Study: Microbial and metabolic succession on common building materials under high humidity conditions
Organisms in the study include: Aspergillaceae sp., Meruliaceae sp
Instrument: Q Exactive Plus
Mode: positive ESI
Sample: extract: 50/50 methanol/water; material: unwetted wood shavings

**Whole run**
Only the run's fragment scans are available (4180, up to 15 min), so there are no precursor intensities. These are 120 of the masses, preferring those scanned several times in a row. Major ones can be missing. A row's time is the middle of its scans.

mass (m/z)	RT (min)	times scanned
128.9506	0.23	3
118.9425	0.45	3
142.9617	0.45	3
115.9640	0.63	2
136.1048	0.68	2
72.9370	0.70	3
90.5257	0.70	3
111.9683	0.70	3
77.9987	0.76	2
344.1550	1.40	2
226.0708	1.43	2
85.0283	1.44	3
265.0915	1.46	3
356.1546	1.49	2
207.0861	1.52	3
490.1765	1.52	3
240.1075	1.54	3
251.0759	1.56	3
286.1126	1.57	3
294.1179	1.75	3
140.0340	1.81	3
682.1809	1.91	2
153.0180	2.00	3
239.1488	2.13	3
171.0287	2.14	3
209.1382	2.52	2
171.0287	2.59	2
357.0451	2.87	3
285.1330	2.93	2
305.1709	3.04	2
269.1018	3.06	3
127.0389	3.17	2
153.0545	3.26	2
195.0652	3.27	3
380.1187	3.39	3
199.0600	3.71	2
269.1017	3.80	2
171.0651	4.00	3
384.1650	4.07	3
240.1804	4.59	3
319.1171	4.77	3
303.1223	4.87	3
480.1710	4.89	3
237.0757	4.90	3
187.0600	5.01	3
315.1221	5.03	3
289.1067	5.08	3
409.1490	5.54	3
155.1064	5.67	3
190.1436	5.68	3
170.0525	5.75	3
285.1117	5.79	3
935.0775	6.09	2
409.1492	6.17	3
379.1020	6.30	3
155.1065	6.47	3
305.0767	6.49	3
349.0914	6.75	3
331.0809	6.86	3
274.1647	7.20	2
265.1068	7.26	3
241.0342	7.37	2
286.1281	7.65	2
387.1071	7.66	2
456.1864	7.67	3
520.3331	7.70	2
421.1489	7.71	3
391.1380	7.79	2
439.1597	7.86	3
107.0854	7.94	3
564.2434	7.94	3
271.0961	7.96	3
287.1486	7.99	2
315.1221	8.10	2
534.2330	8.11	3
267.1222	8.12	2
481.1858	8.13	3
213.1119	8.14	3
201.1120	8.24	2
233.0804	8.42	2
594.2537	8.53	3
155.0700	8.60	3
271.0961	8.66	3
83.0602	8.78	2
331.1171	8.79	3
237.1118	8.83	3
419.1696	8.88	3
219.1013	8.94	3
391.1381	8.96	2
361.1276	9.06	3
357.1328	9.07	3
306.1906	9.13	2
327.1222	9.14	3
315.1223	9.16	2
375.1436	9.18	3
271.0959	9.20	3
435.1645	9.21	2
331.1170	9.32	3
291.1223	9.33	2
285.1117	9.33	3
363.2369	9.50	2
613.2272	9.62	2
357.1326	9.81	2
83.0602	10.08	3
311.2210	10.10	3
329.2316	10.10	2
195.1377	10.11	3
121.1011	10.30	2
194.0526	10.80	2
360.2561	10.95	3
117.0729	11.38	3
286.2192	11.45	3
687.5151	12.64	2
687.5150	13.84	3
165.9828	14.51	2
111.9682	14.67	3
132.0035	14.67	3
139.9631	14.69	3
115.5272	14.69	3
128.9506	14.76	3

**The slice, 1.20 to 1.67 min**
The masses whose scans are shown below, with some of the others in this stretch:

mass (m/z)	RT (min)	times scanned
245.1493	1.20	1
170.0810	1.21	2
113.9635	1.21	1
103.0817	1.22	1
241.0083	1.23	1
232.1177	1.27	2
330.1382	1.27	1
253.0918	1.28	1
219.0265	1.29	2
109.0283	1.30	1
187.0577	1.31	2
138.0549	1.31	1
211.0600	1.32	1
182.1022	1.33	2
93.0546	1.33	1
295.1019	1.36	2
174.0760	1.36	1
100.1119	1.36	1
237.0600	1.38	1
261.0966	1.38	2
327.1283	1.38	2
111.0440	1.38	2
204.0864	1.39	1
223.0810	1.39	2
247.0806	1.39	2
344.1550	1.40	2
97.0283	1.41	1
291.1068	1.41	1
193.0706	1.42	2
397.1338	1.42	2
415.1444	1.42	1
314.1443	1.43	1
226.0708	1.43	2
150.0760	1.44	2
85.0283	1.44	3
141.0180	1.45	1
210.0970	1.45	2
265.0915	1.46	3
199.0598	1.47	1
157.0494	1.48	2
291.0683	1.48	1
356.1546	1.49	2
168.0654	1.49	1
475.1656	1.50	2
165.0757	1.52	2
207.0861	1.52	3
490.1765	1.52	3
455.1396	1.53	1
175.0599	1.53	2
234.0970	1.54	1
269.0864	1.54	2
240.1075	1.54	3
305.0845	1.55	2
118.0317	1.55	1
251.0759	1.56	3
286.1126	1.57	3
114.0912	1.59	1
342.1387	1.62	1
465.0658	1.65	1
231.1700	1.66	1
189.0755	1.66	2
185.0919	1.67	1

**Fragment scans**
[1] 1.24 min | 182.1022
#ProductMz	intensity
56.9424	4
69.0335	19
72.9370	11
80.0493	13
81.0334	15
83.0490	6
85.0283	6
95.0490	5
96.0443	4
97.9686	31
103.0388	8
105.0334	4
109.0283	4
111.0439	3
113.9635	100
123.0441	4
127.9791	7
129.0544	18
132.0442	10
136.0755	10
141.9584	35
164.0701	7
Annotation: Ion C6H16NO5+, likely [M+NH4]+ of C6H12O5; structure open. Much of the strong signal is not assigned to this ion.

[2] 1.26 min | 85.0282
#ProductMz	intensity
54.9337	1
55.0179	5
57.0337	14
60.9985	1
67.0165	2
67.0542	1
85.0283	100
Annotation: The ion is C4H5O2+. Possibly formed in the source.
Assigned peaks: m/z 85.0283 C4H5O2+ precursor | m/z 57.0337 C3H5O+ | m/z 55.0179 C3H3O+

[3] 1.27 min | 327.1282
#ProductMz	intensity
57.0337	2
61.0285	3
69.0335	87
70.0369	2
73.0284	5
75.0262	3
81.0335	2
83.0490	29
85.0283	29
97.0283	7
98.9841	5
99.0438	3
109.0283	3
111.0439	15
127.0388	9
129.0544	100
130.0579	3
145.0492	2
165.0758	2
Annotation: Level 3: related to the [M+H]+ ion of maltitol, OCC(O)C(O)C(OC1OC(CO)C(O)C(O)C1O)C(O)CO, with -H2O (-18.0106 Da). Ion formula C12H23O10+. Reads as water lost: an anhydro form, or an in-source dehydration ion of the same compound. Treat the relationship as a lead only.
Assigned peaks: m/z 165.0758 C6H13O5+ | m/z 145.0492 C6H9O4+ | m/z 129.0544 C6H9O3+ | m/z 127.0388 C6H7O3+ | m/z 111.0439 C6H7O2+ | m/z 109.0283 C6H5O2+ | m/z 99.0438 C5H7O2+ | m/z 97.0283 C5H5O2+ | m/z 85.0283 C4H5O2+ | m/z 83.0490 C5H7O+ | m/z 81.0335 C5H5O+ | m/z 73.0284 C3H5O2+ | m/z 69.0335 C4H5O+ | m/z 61.0285 C2H5O2+ | m/z 57.0337 C3H5O+

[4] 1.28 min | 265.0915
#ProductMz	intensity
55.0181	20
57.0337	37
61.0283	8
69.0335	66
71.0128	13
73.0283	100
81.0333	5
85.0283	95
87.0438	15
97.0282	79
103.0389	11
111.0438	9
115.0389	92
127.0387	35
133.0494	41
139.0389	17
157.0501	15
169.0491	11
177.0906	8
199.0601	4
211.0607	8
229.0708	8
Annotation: The ion is C10H17O8+.
Assigned peaks: m/z 229.0708 C10H13O6+ | m/z 211.0607 C10H11O5+ | m/z 199.0601 C9H11O5+ | m/z 169.0491 C8H9O4+ | m/z 157.0501 C7H9O4+ | m/z 139.0389 C7H7O3+ | m/z 133.0494 C5H9O4+ | m/z 127.0387 C6H7O3+ | m/z 115.0389 C5H7O3+ | m/z 111.0438 C6H7O2+ | m/z 103.0389 C4H7O3+ | m/z 97.0282 C5H5O2+ | m/z 87.0438 C4H7O2+ | m/z 85.0283 C4H5O2+ | m/z 81.0333 C5H5O+ | m/z 73.0283 C3H5O2+ | m/z 71.0128 C3H3O2+ | m/z 69.0335 C4H5O+ | m/z 61.0283 C2H5O2+ | m/z 57.0337 C3H5O+ | m/z 55.0181 C3H3O+

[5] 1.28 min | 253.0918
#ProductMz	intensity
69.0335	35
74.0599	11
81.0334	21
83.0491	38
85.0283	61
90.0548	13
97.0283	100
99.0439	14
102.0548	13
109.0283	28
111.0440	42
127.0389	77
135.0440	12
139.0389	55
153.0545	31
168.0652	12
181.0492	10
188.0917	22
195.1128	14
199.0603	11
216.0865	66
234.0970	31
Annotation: Ion C9H17O8+, likely [M+H]+ of C9H16O8; structure open.
Assigned peaks: m/z 199.0603 C9H11O5+ | m/z 181.0492 C9H9O4+ | m/z 153.0545 C8H9O3+ | m/z 139.0389 C7H7O3+ | m/z 135.0440 C8H7O2+ | m/z 127.0389 C6H7O3+ | m/z 111.0440 C6H7O2+ | m/z 109.0283 C6H5O2+ | m/z 99.0439 C5H7O2+ | m/z 97.0283 C5H5O2+ | m/z 85.0283 C4H5O2+ | m/z 83.0491 C5H7O+ | m/z 81.0334 C5H5O+ | m/z 69.0335 C4H5O+

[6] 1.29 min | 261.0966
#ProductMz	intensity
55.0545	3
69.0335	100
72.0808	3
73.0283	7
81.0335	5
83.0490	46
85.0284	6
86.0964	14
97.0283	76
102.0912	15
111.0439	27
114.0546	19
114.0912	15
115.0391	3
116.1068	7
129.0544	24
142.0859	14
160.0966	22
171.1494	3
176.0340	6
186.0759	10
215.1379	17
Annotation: Neutral losses: C5H8O4 to 129.0544. Fragments with one fitting formula: 129.0544 C6H9O3+, 114.0912 C6H12NO+, 114.0546 C5H8NO2+, 111.0439 C6H7O2+, 102.0912 C5H12NO+, 97.0283 C5H5O2+, 86.0964 C5H12N+, 85.0284 C4H5O2+, 83.0490 C5H7O+, 81.0335 C5H5O+, 73.0283 C3H5O2+, 69.0335 C4H5O+.

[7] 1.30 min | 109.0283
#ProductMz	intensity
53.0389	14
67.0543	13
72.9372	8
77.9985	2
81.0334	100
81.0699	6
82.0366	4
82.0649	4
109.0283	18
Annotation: The ion is C6H5O2+.
Ranked candidates: 1,4-benzoquinone, O=C1C=CC(=O)C=C1 as [M+H]+, p=0.27 | 5-Hydroxymethyl-2-furancarboxaldehyde, O=Cc1ccc(CO)o1 as [M+H-H2O]+, p=0.10 | 1,2-Benzoquinone, O=C1C=CC=CC1=O as [M+H]+, p=0.06 | not listed, p=0.57
Assigned peaks: m/z 109.0283 C6H5O2+ precursor | m/z 81.0334 C5H5O+ | m/z 53.0389 C4H5+

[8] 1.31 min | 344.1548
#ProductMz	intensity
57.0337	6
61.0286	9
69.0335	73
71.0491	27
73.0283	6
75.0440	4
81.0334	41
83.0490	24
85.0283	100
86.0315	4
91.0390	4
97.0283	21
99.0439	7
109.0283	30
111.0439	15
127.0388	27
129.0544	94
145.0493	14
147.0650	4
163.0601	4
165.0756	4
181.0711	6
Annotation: Level 3: related to the [M+NH4]+ ion of Palatinose, OCC1OC(OCC2OC(O)(CO)C(O)C2O)C(O)C(O)C1O, with -O (-15.9949 Da). Formula C12H22O10, [M+NH4]+. Suggests one oxygen fewer (a deoxy form). Treat the relationship as a lead only.
Assigned peaks: m/z 163.0601 C6H11O5+ | m/z 147.0650 C6H11O4+ | m/z 145.0493 C6H9O4+ | m/z 129.0544 C6H9O3+ | m/z 127.0388 C6H7O3+ | m/z 111.0439 C6H7O2+ | m/z 109.0283 C6H5O2+ | m/z 99.0439 C5H7O2+ | m/z 97.0283 C5H5O2+ | m/z 91.0390 C3H7O3+ | m/z 85.0283 C4H5O2+ | m/z 83.0490 C5H7O+ | m/z 81.0334 C5H5O+ | m/z 75.0440 C3H7O2+ | m/z 73.0283 C3H5O2+ | m/z 71.0491 C4H7O+ | m/z 69.0335 C4H5O+ | m/z 61.0286 C2H5O2+ | m/z 57.0337 C3H5O+

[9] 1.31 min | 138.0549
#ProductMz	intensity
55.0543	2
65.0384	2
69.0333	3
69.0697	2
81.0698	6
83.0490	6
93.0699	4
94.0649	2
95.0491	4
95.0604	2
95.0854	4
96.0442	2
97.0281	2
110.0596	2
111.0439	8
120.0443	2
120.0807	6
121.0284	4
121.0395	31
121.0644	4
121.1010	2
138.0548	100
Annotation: The ion is C7H8NO2+. Possibly formed in the source.

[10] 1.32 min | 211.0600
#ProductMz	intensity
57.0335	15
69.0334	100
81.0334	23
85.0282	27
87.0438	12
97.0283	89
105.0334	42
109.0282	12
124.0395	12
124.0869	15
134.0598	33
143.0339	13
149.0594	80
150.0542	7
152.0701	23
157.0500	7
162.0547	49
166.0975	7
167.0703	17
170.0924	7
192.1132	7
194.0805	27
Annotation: The ion is C10H11O5+. Another ion of the same compound would help confirm this.
Assigned peaks: m/z 167.0703 C9H11O3+ | m/z 157.0500 C7H9O4+ | m/z 149.0594 C9H9O2+ | m/z 143.0339 C6H7O4+ | m/z 109.0282 C6H5O2+ | m/z 105.0334 C7H5O+ | m/z 97.0283 C5H5O2+ | m/z 87.0438 C4H7O2+ | m/z 85.0282 C4H5O2+ | m/z 81.0334 C5H5O+ | m/z 69.0334 C4H5O+ | m/z 57.0335 C3H5O+

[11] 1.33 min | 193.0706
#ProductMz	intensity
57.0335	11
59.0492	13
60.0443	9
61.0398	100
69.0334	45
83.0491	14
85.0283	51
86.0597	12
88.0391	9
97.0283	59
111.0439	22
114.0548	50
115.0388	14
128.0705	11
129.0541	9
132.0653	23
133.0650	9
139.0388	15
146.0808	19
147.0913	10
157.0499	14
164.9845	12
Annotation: Ion C7H13O6+, likely [M+H]+ of C7H12O6; structure open.
Assigned peaks: m/z 157.0499 C7H9O4+ | m/z 139.0388 C7H7O3+ | m/z 129.0541 C6H9O3+ | m/z 115.0388 C5H7O3+ | m/z 111.0439 C6H7O2+ | m/z 97.0283 C5H5O2+ | m/z 85.0283 C4H5O2+ | m/z 83.0491 C5H7O+ | m/z 69.0334 C4H5O+ | m/z 59.0492 C3H7O+ | m/z 57.0335 C3H5O+

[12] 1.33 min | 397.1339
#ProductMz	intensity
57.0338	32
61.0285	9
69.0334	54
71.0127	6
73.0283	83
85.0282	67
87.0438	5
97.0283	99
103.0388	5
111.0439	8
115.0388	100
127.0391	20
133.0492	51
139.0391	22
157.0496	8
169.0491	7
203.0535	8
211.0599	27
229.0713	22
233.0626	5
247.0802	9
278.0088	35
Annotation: The ion is best explained as C15H25O12+.
Assigned peaks: m/z 247.0802 C10H15O7+ | m/z 229.0713 C10H13O6+ | m/z 211.0599 C10H11O5+ | m/z 169.0491 C8H9O4+ | m/z 157.0496 C7H9O4+ | m/z 139.0391 C7H7O3+ | m/z 133.0492 C5H9O4+ | m/z 127.0391 C6H7O3+ | m/z 115.0388 C5H7O3+ | m/z 111.0439 C6H7O2+ | m/z 103.0388 C4H7O3+ | m/z 97.0283 C5H5O2+ | m/z 87.0438 C4H7O2+ | m/z 85.0282 C4H5O2+ | m/z 73.0283 C3H5O2+ | m/z 71.0127 C3H3O2+ | m/z 69.0334 C4H5O+ | m/z 61.0285 C2H5O2+ | m/z 57.0338 C3H5O+

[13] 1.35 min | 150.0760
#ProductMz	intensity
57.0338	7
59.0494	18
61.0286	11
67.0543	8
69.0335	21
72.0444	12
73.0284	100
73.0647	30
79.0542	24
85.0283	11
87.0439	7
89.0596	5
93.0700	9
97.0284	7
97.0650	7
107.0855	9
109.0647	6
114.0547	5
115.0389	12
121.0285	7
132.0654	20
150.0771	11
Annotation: The ion is C5H12NO4+.
Assigned peaks: m/z 150.0771 C5H12NO4+ precursor | m/z 115.0389 C5H7O3+ | m/z 97.0284 C5H5O2+ | m/z 89.0596 C4H9O2+ | m/z 87.0439 C4H7O2+ | m/z 85.0283 C4H5O2+ | m/z 73.0647 C4H9O+ | m/z 73.0284 C3H5O2+ | m/z 69.0335 C4H5O+ | m/z 61.0286 C2H5O2+ | m/z 59.0494 C3H7O+ | m/z 57.0338 C3H5O+

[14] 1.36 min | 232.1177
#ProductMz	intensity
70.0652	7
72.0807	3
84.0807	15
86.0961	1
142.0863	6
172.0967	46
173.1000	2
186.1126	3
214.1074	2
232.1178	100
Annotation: The ion is C10H18NO5+.
Assigned peaks: m/z 232.1178 C10H18NO5+ precursor | m/z 186.1126 C9H16NO3+ | m/z 172.0967 C8H14NO3+ | m/z 142.0863 C7H12NO2+ | m/z 84.0807 C5H10N+ | m/z 72.0807 C4H10N+ | m/z 70.0652 C4H8N+

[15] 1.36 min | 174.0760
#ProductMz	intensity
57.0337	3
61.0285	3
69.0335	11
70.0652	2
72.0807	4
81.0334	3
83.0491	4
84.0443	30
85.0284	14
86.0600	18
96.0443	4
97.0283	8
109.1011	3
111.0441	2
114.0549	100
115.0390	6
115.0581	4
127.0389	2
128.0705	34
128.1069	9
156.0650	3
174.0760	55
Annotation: The ion is C7H12NO4+.
Assigned peaks: m/z 174.0760 C7H12NO4+ precursor | m/z 128.0705 C6H10NO2+ | m/z 115.0390 C5H7O3+ | m/z 114.0549 C5H8NO2+ | m/z 97.0283 C5H5O2+ | m/z 86.0600 C4H8NO+ | m/z 85.0284 C4H5O2+ | m/z 84.0443 C4H6NO+ | m/z 72.0807 C4H10N+ | m/z 69.0335 C4H5O+

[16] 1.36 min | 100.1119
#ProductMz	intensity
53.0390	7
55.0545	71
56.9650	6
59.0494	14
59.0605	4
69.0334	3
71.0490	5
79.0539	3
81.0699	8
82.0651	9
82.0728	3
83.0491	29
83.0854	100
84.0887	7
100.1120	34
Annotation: The ion is C6H14N+. Likely class: Organonitrogen compounds.
Assigned peaks: m/z 100.1120 C6H14N+ precursor | m/z 83.0854 C6H11+ | m/z 55.0545 C4H7+ | m/z 53.0390 C4H5+

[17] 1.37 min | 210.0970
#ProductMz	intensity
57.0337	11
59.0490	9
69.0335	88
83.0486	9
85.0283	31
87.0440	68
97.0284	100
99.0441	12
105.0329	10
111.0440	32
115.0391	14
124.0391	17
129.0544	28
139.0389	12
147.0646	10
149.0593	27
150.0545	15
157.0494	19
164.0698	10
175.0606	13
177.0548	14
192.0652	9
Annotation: Appears at about the same time as scan 11, and the two masses fit one molecule, C7H12O6, as [M+H]+ there and [M+NH4]+ here. That would make the ion C7H16NO6+.
Assigned peaks: m/z 175.0606 C7H11O5+ | m/z 157.0494 C7H9O4+ | m/z 147.0646 C6H11O4+ | m/z 139.0389 C7H7O3+ | m/z 129.0544 C6H9O3+ | m/z 115.0391 C5H7O3+ | m/z 111.0440 C6H7O2+ | m/z 99.0441 C5H7O2+ | m/z 97.0284 C5H5O2+ | m/z 87.0440 C4H7O2+ | m/z 85.0283 C4H5O2+ | m/z 83.0486 C5H7O+ | m/z 69.0335 C4H5O+ | m/z 59.0490 C3H7O+ | m/z 57.0337 C3H5O+

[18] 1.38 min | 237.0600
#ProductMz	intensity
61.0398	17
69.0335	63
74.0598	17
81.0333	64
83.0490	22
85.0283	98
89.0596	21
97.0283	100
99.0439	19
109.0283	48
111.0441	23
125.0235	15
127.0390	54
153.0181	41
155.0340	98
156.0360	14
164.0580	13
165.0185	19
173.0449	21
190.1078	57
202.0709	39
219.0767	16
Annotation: Ion C8H13O8+, likely [M+H]+ of C8H12O8; structure open.
Assigned peaks: m/z 173.0449 C7H9O5+ | m/z 165.0185 C8H5O4+ | m/z 155.0340 C7H7O4+ | m/z 153.0181 C7H5O4+ | m/z 127.0390 C6H7O3+ | m/z 125.0235 C6H5O3+ | m/z 111.0441 C6H7O2+ | m/z 109.0283 C6H5O2+ | m/z 99.0439 C5H7O2+ | m/z 97.0283 C5H5O2+ | m/z 89.0596 C4H9O2+ | m/z 85.0283 C4H5O2+ | m/z 83.0490 C5H7O+ | m/z 81.0333 C5H5O+ | m/z 69.0335 C4H5O+

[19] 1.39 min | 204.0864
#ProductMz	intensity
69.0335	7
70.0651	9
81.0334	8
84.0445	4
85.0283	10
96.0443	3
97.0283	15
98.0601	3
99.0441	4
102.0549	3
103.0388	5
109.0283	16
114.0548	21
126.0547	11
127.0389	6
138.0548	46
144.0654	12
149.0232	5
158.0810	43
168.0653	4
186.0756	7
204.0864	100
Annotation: The ion is C8H14NO5+.
Ranked candidates for C8H13NO5 [M+H]+: 1-(3-carboxy-3-hydroxypropyl)azetidine-2-carboxylic acid, O=C(O)C(O)CCN1CCC1C(=O)O, p=0.36 | not listed, p=0.64
Assigned peaks: m/z 204.0864 C8H14NO5+ precursor | m/z 186.0756 C8H12NO4+ | m/z 168.0653 C8H10NO3+ | m/z 158.0810 C7H12NO3+ | m/z 144.0654 C6H10NO3+ | m/z 138.0548 C7H8NO2+ | m/z 127.0389 C6H7O3+ | m/z 126.0547 C6H8NO2+ | m/z 114.0548 C5H8NO2+ | m/z 109.0283 C6H5O2+ | m/z 103.0388 C4H7O3+ | m/z 102.0549 C4H8NO2+ | m/z 99.0441 C5H7O2+ | m/z 98.0601 C5H8NO+ | m/z 97.0283 C5H5O2+ | m/z 96.0443 C5H6NO+ | m/z 85.0283 C4H5O2+ | m/z 84.0445 C4H6NO+ | m/z 81.0334 C5H5O+ | m/z 70.0651 C4H8N+ | m/z 69.0335 C4H5O+

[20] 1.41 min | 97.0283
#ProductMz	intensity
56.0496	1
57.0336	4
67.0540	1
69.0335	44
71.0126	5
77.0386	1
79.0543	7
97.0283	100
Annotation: The ion is C5H5O2+. Possibly formed in the source.
Assigned peaks: m/z 97.0283 C5H5O2+ precursor | m/z 71.0126 C3H3O2+ | m/z 69.0335 C4H5O+

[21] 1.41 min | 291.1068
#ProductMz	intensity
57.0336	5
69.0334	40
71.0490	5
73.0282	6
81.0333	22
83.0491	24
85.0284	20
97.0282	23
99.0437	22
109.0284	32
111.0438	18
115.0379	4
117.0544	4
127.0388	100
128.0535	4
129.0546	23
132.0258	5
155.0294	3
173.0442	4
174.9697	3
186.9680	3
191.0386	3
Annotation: Appears at about the same time as scan 8, and the two masses fit one molecule, C12H22O10, as [M+NH4]+ there and [M+H-2H2O]+ here. So this ion is probably C12H19O8+.
Assigned peaks: m/z 129.0546 C6H9O3+ | m/z 127.0388 C6H7O3+ | m/z 115.0379 C5H7O3+ | m/z 111.0438 C6H7O2+ | m/z 109.0284 C6H5O2+ | m/z 99.0437 C5H7O2+ | m/z 97.0282 C5H5O2+ | m/z 85.0284 C4H5O2+ | m/z 81.0333 C5H5O+ | m/z 73.0282 C3H5O2+ | m/z 69.0334 C4H5O+

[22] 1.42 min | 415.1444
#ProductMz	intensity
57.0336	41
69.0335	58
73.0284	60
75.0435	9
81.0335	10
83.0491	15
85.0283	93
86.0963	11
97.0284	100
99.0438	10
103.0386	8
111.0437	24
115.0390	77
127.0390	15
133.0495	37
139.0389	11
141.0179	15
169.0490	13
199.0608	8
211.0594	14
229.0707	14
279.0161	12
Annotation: Fragments with one fitting formula: 139.0389 C7H7O3+, 127.0390 C6H7O3+, 115.0390 C5H7O3+, 103.0386 C4H7O3+, 97.0284 C5H5O2+, 86.0963 C5H12N+, 85.0283 C4H5O2+, 83.0491 C5H7O+, 81.0335 C5H5O+, 75.0435 C3H7O2+, 73.0284 C3H5O2+, 69.0335 C4H5O+, 57.0336 C3H5O+. Formula candidates: C16H23N4O9+ 0.09.

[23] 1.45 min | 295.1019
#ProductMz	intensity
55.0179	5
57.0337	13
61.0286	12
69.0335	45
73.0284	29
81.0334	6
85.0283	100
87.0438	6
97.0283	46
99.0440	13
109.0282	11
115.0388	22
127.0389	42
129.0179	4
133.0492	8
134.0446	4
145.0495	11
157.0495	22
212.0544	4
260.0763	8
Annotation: The ion is C11H19O9+.
Ranked candidates for C11H20O10 [M+H-H2O]+: Vicianose, OC1COC(OCC2OC(O)C(O)C(O)C2O)C(O)C1O, p=0.15 | O=CC(O)C(O)C(O)COC1OC(CO)C(O)C(O)C1O, p=0.03 | not listed, p=0.82
Assigned peaks: m/z 157.0495 C7H9O4+ | m/z 145.0495 C6H9O4+ | m/z 133.0492 C5H9O4+ | m/z 129.0179 C5H5O4+ | m/z 127.0389 C6H7O3+ | m/z 115.0388 C5H7O3+ | m/z 109.0282 C6H5O2+ | m/z 99.0440 C5H7O2+ | m/z 97.0283 C5H5O2+ | m/z 87.0438 C4H7O2+ | m/z 85.0283 C4H5O2+ | m/z 81.0334 C5H5O+ | m/z 73.0284 C3H5O2+ | m/z 69.0335 C4H5O+ | m/z 61.0286 C2H5O2+ | m/z 57.0337 C3H5O+ | m/z 55.0179 C3H3O+

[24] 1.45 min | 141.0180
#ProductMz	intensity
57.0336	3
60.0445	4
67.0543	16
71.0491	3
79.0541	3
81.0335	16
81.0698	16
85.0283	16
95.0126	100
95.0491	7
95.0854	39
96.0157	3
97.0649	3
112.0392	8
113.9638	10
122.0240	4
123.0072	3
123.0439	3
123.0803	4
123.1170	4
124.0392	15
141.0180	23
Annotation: Ion C6H5O4+, likely [M+H]+ of C6H4O4; structure open.
Ranked candidates for C6H4O4 [M+H]+: 2-(furan-2-yl)-2-oxoacetic acid, O=C(O)C(=O)c1ccco1, p=0.22 | 3,5-dihydroxycyclohexa-3,5-diene-1,2-dione, O=C1C=C(O)C=C(O)C1=O, p=0.04 | not listed, p=0.74
Assigned peaks: m/z 141.0180 C6H5O4+ precursor | m/z 95.0126 C5H3O2+ | m/z 85.0283 C4H5O2+

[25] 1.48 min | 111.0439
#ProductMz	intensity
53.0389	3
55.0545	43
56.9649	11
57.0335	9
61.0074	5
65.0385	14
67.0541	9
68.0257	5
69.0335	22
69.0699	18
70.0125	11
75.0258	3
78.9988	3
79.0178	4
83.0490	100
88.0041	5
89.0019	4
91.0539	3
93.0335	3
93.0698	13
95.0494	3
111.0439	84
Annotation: The ion is C6H7O2+.
Assigned peaks: m/z 111.0439 C6H7O2+ precursor | m/z 83.0490 C5H7O+ | m/z 69.0335 C4H5O+ | m/z 67.0541 C5H7+ | m/z 65.0385 C5H5+ | m/z 57.0335 C3H5O+ | m/z 55.0545 C4H7+

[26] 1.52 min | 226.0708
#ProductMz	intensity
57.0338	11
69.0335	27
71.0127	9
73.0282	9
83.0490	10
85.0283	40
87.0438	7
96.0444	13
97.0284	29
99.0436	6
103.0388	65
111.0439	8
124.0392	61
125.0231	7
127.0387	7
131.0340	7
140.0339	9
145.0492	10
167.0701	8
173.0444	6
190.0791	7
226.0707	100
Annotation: The ion is C10H12NO5+.
Assigned peaks: m/z 226.0707 C10H12NO5+ precursor | m/z 173.0444 C7H9O5+ | m/z 167.0701 C9H11O3+ | m/z 145.0492 C6H9O4+ | m/z 140.0339 C6H6NO3+ | m/z 131.0340 C5H7O4+ | m/z 127.0387 C6H7O3+ | m/z 125.0231 C6H5O3+ | m/z 124.0392 C6H6NO2+ | m/z 111.0439 C6H7O2+ | m/z 103.0388 C4H7O3+ | m/z 99.0436 C5H7O2+ | m/z 97.0284 C5H5O2+ | m/z 96.0444 C5H6NO+ | m/z 87.0438 C4H7O2+ | m/z 85.0283 C4H5O2+ | m/z 83.0490 C5H7O+ | m/z 73.0282 C3H5O2+ | m/z 71.0127 C3H3O2+ | m/z 69.0335 C4H5O+ | m/z 57.0338 C3H5O+

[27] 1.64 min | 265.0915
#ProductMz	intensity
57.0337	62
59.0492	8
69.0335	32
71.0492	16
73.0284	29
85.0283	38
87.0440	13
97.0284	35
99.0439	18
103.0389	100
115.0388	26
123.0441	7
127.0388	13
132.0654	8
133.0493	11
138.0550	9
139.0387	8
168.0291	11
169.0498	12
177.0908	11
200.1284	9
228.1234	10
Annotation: The ion is C10H17O8+.
Assigned peaks: m/z 169.0498 C8H9O4+ | m/z 139.0387 C7H7O3+ | m/z 133.0493 C5H9O4+ | m/z 127.0388 C6H7O3+ | m/z 123.0441 C7H7O2+ | m/z 115.0388 C5H7O3+ | m/z 103.0389 C4H7O3+ | m/z 99.0439 C5H7O2+ | m/z 97.0284 C5H5O2+ | m/z 87.0440 C4H7O2+ | m/z 85.0283 C4H5O2+ | m/z 73.0284 C3H5O2+ | m/z 71.0492 C4H7O+ | m/z 69.0335 C4H5O+ | m/z 59.0492 C3H7O+ | m/z 57.0337 C3H5O+

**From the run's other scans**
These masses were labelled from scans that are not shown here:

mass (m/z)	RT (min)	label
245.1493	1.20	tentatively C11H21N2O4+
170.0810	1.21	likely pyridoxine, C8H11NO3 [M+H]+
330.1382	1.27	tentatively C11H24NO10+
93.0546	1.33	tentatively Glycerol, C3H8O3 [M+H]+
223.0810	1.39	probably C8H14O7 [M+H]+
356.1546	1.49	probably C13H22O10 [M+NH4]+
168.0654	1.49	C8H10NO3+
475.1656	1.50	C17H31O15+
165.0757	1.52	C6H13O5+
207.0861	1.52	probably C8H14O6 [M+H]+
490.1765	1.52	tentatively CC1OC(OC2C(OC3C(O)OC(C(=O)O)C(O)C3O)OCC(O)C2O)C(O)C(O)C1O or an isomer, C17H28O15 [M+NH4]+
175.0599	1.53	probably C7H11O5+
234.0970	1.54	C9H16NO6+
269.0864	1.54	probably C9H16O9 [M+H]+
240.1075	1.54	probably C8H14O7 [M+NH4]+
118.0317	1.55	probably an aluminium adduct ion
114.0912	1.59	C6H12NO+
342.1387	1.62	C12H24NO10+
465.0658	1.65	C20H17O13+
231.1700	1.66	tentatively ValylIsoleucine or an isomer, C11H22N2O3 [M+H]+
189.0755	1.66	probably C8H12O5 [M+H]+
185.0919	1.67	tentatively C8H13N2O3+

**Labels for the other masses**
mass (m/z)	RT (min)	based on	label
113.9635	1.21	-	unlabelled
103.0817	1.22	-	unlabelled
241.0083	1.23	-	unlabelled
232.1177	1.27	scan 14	C10H18NO5+
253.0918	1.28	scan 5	probably C9H16O8 [M+H]+
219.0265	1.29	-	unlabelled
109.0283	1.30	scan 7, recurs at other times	C6H5O2+ (perhaps background, or a peak's tail)
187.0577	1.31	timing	probably [M+Na]+ of the molecule that gives 182.1022 (C6H12O5)
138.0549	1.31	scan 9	probably C7H8NO2+
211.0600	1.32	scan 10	probably C10H11O5+
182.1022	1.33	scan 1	probably C6H12O5 [M+NH4]+ (the spectrum may be mixed)
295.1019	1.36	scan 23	C11H19O9+
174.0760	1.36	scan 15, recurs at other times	C7H12NO4+ (perhaps background, or a peak's tail)
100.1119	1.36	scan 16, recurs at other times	C6H14N+ (perhaps background, or a peak's tail)
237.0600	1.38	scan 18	probably C8H12O8 [M+H]+
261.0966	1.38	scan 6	unlabelled
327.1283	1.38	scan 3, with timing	probably [M+H]+ of the molecule that gives 344.1550 (C12H22O10)
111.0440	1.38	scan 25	C6H7O2+
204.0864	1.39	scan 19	C8H14NO5+
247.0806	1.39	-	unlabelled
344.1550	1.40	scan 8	probably C12H22O10 [M+NH4]+
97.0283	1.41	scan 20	C5H5O2+
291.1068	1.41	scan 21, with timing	probably [M+H-2H2O]+ of the molecule that gives 344.1550 (C12H22O10)
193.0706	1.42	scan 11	probably C7H12O6 [M+H]+
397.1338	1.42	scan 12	C15H25O12+
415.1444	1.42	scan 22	unlabelled
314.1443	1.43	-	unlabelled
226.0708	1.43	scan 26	C10H12NO5+
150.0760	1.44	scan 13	C5H12NO4+
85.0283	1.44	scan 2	C4H5O2+
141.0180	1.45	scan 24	probably C6H4O4 [M+H]+
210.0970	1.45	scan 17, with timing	probably [M+NH4]+ of the molecule that gives 193.0706 (C7H12O6)
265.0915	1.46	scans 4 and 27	C10H17O8+
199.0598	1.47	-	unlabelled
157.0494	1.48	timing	probably [M+H-2H2O]+ of the molecule that gives 193.0706 (C7H12O6)
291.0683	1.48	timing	probably [M+Na]+ of the molecule that gives 269.0864 (C9H16O9)
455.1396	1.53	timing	probably [M+H-H2O]+ of the molecule that gives 490.1765 (C17H28O15)
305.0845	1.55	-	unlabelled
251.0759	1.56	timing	probably [M+H-H2O]+ of the molecule that gives 269.0864 (C9H16O9)
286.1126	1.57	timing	probably [M+NH4]+ of the molecule that gives 269.0864 (C9H16O9)

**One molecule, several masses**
- At 1.33 min, 2 masses probably come from one molecule, C6H12O5: 182.1022 [M+NH4]+ and 187.0577 [M+Na]+.
- At 1.40 min, 3 masses probably come from one molecule, C12H22O10: 344.1550 [M+NH4]+, 327.1283 [M+H]+ and 291.1068 [M+H-2H2O]+.
- At 1.42 min, 3 masses probably come from one molecule, C7H12O6: 193.0706 [M+H]+, 210.0970 [M+NH4]+ and 157.0494 [M+H-2H2O]+.
- At 1.52 min, 2 masses probably come from one molecule, tentatively CC1OC(OC2C(OC3C(O)OC(C(=O)O)C(O)C3O)OCC(O)C2O)C(O)C(O)C1O or an isomer (C17H28O15): 490.1765 [M+NH4]+ and 455.1396 [M+H-H2O]+.
- At 1.54 min, 4 masses probably come from one molecule, C9H16O9: 269.0864 [M+H]+, 291.0683 [M+Na]+, 286.1126 [M+NH4]+ and 251.0759 [M+H-H2O]+.